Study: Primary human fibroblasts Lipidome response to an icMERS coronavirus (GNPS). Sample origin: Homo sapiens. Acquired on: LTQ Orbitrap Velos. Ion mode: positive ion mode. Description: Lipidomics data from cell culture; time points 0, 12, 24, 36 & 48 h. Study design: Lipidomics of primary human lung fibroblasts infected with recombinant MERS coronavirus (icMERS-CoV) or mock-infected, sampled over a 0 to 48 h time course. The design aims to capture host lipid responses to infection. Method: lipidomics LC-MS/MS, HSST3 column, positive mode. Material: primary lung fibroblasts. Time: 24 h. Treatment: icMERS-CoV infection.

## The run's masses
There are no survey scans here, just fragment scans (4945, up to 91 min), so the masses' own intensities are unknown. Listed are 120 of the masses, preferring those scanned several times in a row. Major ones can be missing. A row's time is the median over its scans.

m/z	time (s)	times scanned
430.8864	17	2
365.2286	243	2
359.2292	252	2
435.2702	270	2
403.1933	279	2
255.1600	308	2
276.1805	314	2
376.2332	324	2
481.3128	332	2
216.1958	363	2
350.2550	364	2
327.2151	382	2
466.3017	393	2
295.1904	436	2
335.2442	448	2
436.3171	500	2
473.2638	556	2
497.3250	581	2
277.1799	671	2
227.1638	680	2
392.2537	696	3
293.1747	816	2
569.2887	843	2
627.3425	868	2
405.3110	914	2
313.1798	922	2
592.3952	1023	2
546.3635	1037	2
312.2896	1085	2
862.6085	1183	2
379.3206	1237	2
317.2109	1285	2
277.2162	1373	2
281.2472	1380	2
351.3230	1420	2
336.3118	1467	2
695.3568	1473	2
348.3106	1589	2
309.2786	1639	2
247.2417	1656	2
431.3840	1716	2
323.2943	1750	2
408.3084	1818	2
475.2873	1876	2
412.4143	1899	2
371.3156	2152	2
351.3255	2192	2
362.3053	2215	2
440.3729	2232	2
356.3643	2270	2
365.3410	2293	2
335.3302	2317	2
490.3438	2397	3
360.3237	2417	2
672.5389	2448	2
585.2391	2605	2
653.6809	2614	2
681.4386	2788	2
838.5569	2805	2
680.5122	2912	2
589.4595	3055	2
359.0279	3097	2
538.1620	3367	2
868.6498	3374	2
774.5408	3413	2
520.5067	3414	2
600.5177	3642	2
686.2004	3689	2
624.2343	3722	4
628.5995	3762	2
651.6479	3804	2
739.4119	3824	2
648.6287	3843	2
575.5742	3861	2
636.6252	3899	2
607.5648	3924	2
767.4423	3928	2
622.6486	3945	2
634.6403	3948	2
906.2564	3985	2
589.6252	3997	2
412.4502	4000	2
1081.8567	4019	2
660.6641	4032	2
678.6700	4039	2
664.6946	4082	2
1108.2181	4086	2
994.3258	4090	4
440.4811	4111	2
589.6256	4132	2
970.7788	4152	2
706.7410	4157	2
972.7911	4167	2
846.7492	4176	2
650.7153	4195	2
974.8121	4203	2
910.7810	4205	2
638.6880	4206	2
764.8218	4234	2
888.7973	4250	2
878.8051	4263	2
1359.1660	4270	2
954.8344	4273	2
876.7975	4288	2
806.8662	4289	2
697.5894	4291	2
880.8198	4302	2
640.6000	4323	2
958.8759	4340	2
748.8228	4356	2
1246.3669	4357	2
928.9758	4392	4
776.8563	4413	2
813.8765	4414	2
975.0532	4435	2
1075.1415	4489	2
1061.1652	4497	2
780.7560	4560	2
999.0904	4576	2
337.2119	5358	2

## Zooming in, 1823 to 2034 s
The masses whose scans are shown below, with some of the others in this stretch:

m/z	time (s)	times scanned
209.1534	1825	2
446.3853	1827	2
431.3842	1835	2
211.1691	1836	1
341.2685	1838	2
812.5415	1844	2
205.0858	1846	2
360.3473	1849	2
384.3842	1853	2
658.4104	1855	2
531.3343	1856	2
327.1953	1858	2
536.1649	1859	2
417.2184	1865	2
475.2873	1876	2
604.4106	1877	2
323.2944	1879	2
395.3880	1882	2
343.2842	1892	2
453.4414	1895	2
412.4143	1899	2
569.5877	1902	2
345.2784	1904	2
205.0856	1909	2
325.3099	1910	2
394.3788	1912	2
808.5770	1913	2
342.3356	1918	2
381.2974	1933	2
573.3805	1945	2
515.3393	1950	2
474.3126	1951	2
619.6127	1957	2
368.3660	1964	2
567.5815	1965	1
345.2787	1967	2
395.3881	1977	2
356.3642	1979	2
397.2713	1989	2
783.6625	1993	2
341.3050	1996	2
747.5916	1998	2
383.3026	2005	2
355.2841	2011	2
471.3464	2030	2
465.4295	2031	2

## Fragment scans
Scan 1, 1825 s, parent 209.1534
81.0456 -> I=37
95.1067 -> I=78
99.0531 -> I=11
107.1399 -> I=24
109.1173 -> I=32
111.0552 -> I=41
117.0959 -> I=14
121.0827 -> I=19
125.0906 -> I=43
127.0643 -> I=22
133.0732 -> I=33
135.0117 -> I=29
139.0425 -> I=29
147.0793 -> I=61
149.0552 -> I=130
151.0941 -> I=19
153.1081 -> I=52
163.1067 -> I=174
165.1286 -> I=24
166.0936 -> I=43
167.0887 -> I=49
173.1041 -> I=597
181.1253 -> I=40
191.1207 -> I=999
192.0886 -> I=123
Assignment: Ion formula C13H21O2+; adduct and structure open. This scan alone may not settle the call. Some main peaks are unassigned, so the spectrum may be mixed.

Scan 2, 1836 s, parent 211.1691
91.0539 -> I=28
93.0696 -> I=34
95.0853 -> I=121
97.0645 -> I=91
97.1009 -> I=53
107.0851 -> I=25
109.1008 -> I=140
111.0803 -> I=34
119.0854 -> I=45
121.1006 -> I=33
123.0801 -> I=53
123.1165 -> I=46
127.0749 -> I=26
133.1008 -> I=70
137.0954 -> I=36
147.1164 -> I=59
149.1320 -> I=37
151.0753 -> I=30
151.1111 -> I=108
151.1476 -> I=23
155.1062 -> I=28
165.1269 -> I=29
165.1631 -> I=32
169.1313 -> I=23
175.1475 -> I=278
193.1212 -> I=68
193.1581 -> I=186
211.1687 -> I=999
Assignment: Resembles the [M+H-H2O]+ spectrum of 3-hydroxylauric acid (CCCCCCCCCC(O)CC(=O)O, m/z 199.1693); the precursor differs by +C. Ion formula C13H23O2+. The scaffold is a hypothesis.
Peak assignments: 211.1687 C13H23O2+ (precursor); 193.1581 C13H21O+ (loss of H2O); 175.1475 C13H19+ (loss of 2 H2O); 155.1062 C9H15O2+ (loss of C4H8); 151.1476 C11H19+ (loss of C2H4O2); 151.1111 C10H15O+ (loss of C3H8O); 149.1320 C11H17+ (loss of C2H6O2); 147.1164 C11H15+; 137.0954 C9H13O+ (loss of C4H10O); 133.1008 C10H13+; 127.0749 C7H11O2+ (loss of C6H12); 123.1165 C9H15+ (loss of C4H8O2); 123.0801 C8H11O+ (loss of C5H12O); 121.1006 C9H13+ (loss of C4H10O2); 111.0803 C7H11O+; 109.1008 C8H13+; 107.0851 C8H11+; 97.1009 C7H13+; 97.0645 C6H9O+; 95.0853 C7H11+; 93.0696 C7H9+; 91.0539 C7H7+

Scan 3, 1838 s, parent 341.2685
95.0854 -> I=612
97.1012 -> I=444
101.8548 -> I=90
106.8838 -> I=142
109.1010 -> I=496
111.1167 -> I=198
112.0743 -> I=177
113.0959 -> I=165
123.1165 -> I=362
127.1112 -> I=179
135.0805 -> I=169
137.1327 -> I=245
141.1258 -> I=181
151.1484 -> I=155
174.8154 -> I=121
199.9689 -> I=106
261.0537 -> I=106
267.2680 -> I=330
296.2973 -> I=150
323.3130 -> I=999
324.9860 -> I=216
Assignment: Neutral losses: C2H2O3 to 267.2680. Low-mass fragments fit 151.1484 C11H19+, 137.1327 C10H17+, 123.1165 C9H15+, 111.1167 C8H15+, 109.1010 C8H13+, 97.1012 C7H13+, 95.0854 C7H11+. No confident formula. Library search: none.

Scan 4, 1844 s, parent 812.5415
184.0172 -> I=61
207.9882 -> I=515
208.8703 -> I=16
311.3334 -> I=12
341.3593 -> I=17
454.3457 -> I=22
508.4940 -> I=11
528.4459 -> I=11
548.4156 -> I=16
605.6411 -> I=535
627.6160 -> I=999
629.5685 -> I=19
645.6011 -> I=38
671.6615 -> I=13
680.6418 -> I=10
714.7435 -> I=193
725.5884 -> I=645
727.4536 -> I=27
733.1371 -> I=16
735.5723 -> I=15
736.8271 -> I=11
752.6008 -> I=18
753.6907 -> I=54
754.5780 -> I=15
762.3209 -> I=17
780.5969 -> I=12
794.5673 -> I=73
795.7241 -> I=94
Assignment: Ion formula probably C44H79NO10P+. Some main peaks are unassigned, so the spectrum may be mixed.

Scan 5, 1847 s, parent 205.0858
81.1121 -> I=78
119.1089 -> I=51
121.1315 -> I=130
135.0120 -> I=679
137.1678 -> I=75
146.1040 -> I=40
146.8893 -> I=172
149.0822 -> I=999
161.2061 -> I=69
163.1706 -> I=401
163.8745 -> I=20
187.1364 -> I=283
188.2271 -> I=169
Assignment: Ion formula C12H13O3+; adduct and structure open. This scan alone may not settle the call. Some main peaks are unassigned, so the spectrum may be mixed.

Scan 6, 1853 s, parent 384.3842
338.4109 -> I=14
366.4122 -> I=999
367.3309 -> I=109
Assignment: Ion formula probably C24H50NO2+. Some main peaks are unassigned, so the spectrum may be mixed.

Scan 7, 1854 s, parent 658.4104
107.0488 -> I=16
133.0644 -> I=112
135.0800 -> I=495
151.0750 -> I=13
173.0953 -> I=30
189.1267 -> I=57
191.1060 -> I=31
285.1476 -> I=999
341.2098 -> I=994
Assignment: Ion C41H56NO6+, likely [M+NH4]+ of C41H52O6; structure open. Estimated probability 0.87. Class: Benzene and substituted derivatives.
Peak assignments: 341.2098 C22H29O3+; 285.1476 C18H21O3+; 189.1267 C13H17O+; 135.0800 C9H11O+; 133.0644 C9H9O+
Ranked candidates for C41H52O6 [M+NH4]+: 22% CC(C)(C)c1ccc(OCC(O)COc2ccc(C(C)(C)c3ccc(OCC(O)COc4ccc(C(C)(C)C)cc4)cc3)cc2)cc1 (in silico); 78% not listed

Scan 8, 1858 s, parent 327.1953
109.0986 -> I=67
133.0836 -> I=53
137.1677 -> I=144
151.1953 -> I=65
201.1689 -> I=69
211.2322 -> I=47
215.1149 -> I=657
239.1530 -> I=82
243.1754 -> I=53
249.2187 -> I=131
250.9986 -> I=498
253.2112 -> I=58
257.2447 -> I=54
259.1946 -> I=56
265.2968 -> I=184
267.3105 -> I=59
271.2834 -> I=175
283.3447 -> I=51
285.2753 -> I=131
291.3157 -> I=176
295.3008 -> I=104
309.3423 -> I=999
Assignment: Ion formula C21H27O3+; adduct and structure open. This scan alone may not settle the call.

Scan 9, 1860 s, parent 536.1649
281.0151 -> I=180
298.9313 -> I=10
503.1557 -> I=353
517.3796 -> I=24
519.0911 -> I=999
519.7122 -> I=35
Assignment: Likely siloxane background ion. This scan alone may not settle the call. Estimated probability 0.93.

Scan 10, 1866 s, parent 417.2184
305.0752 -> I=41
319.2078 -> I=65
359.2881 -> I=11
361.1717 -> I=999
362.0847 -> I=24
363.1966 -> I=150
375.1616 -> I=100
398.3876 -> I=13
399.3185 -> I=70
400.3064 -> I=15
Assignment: Formula candidates: C23H33N2O3S+, score 0.09. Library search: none.

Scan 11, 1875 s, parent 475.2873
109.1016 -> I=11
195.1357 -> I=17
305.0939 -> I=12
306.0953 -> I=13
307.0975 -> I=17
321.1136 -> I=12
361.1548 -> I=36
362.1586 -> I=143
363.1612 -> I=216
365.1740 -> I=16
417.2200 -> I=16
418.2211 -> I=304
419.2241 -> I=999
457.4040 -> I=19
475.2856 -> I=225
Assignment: Neutral losses: C4H8 to 419.2241. Formula candidates: C24H43O9+, score 0.28. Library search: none.

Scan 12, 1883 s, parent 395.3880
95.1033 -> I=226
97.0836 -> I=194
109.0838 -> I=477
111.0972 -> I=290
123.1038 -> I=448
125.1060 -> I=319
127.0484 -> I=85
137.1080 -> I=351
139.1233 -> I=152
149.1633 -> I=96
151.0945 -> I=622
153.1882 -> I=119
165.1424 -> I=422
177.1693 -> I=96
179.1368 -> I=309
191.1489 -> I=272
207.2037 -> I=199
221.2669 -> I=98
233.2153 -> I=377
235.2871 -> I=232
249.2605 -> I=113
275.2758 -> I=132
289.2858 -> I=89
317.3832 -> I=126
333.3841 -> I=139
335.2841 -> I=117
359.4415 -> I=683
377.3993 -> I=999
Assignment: Ion formula C26H51O2+; adduct and structure open. This scan alone may not settle the call. Some main peaks are unassigned, so the spectrum may be mixed.

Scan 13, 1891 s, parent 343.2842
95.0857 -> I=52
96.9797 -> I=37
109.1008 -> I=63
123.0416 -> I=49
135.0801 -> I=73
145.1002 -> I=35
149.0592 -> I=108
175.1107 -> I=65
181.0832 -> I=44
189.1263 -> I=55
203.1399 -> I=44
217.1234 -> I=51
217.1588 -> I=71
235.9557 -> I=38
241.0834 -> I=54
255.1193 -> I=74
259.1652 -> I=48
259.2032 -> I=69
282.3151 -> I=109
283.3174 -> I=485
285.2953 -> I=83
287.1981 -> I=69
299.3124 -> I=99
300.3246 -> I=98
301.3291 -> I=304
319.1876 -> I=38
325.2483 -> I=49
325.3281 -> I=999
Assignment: Low-mass fragments fit 109.1008 C8H13+, 95.0857 C7H11+. No confident formula. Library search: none.

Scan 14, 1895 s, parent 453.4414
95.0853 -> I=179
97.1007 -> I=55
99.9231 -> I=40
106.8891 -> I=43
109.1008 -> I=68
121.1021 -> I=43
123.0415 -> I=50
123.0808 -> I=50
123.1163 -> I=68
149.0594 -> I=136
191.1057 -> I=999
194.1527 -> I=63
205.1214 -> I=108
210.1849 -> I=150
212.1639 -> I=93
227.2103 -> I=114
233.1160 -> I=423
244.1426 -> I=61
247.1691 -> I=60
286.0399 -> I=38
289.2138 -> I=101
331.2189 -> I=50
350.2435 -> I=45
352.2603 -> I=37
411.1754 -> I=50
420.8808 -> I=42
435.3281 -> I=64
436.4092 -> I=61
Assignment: Low-mass fragments fit 123.1163 C9H15+, 109.1008 C8H13+, 97.1007 C7H13+, 95.0853 C7H11+. No confident formula. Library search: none.

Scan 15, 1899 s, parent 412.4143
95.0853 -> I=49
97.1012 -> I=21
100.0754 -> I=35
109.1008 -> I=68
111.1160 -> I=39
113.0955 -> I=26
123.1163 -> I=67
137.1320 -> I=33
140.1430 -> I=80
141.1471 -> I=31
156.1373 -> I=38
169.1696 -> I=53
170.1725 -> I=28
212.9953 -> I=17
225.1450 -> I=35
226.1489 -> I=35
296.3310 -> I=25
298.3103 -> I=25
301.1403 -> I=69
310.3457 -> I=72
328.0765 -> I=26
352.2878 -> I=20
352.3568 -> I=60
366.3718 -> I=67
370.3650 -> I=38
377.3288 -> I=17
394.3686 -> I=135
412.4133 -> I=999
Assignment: Ion formula probably C26H54NO2+. This scan alone may not settle the call. Estimated probability 0.75.
Peak assignments: 412.4133 C26H54NO2+ (precursor); 370.3650 C23H48NO2+ (loss of C3H6); 366.3718 C24H48NO+ (loss of C2H6O); 352.3568 C23H46NO+ (loss of C3H8O); 310.3457 C21H44N+; 298.3103 C19H40NO+; 296.3310 C20H42N+; 156.1373 C9H18NO+; 140.1430 C9H18N+; 137.1320 C10H17+; 123.1163 C9H15+; 113.0955 C7H13O+; 111.1160 C8H15+; 109.1008 C8H13+; 100.0754 C5H10NO+; 97.1012 C7H13+; 95.0853 C7H11+

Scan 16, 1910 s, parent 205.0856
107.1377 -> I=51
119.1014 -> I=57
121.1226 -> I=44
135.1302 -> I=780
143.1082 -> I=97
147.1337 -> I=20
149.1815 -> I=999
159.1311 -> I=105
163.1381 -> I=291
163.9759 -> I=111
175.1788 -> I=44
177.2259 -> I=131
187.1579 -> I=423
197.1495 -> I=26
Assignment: Ion formula C12H13O3+; adduct and structure open. This scan alone may not settle the call. Some main peaks are unassigned, so the spectrum may be mixed.

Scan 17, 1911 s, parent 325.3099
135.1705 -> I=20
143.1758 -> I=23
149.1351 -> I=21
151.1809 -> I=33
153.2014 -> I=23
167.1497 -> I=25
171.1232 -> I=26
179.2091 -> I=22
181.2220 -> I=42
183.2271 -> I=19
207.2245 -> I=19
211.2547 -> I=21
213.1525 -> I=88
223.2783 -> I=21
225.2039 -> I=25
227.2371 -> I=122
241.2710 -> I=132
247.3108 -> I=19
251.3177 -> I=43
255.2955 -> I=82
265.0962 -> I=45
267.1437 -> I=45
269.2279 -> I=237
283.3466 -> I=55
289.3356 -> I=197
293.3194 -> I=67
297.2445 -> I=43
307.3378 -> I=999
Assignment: Ion formula C21H41O2+; adduct and structure open. This scan alone may not settle the call. Some main peaks are unassigned, so the spectrum may be mixed.

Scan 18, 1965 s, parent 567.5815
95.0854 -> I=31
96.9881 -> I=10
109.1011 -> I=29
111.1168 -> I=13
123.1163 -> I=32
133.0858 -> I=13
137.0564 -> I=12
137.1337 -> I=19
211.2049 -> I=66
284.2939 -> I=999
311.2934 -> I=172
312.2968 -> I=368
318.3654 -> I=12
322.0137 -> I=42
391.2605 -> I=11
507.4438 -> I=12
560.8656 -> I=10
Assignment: Ion formula C36H75N2O2+; adduct and structure open. Estimated probability 0.94.
Peak assignments: 311.2934 C20H39O2+; 284.2939 C18H38NO+; 211.2049 C14H27O+

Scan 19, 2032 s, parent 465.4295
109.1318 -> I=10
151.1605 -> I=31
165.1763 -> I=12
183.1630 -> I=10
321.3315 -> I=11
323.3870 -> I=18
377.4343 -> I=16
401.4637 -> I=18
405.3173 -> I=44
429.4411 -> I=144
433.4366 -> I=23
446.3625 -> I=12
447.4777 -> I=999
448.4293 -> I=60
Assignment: Ion formula C30H57O3+; adduct and structure open. This scan alone may not settle the call. Some main peaks are unassigned, so the spectrum may be mixed.

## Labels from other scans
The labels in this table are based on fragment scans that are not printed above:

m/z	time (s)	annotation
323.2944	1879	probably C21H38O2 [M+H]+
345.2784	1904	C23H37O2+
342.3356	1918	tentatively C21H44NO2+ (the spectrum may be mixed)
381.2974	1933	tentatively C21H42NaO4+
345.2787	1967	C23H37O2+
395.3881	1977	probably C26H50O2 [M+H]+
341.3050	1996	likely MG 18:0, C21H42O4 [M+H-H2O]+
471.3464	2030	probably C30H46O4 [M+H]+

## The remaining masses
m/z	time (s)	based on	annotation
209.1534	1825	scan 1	probably C13H21O2+ (the spectrum may be mixed)
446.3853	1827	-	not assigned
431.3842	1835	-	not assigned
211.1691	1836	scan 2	C13H23O2+
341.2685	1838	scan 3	not assigned
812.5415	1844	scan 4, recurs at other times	tentatively C44H79NO10P+ (the spectrum may be mixed) (perhaps background, or a peak's tail)
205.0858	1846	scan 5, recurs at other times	probably C12H13O3+ (the spectrum may be mixed) (perhaps background, or a peak's tail)
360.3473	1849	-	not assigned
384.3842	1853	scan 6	tentatively C24H50NO2+ (the spectrum may be mixed)
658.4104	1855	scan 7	probably C41H52O6 [M+NH4]+
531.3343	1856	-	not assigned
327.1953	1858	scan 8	probably C21H27O3+
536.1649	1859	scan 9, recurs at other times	probably a siloxane background ion (perhaps background, or a peak's tail)
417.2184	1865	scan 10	not assigned
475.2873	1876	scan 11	not assigned
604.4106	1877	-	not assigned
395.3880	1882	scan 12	probably C26H51O2+ (the spectrum may be mixed)
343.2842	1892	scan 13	not assigned
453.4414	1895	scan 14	not assigned
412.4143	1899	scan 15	tentatively C26H54NO2+
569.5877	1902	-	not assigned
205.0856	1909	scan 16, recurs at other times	probably C12H13O3+ (the spectrum may be mixed) (perhaps background, or a peak's tail)
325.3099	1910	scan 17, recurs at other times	probably C21H41O2+ (the spectrum may be mixed) (perhaps background, or a peak's tail)
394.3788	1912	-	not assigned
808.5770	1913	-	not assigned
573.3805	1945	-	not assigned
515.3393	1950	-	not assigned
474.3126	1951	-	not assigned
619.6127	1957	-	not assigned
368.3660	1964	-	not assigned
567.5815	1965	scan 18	C36H75N2O2+
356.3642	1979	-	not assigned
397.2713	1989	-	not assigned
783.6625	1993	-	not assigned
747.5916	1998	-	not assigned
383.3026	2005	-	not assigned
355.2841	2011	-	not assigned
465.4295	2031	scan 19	probably C30H57O3+ (the spectrum may be mixed)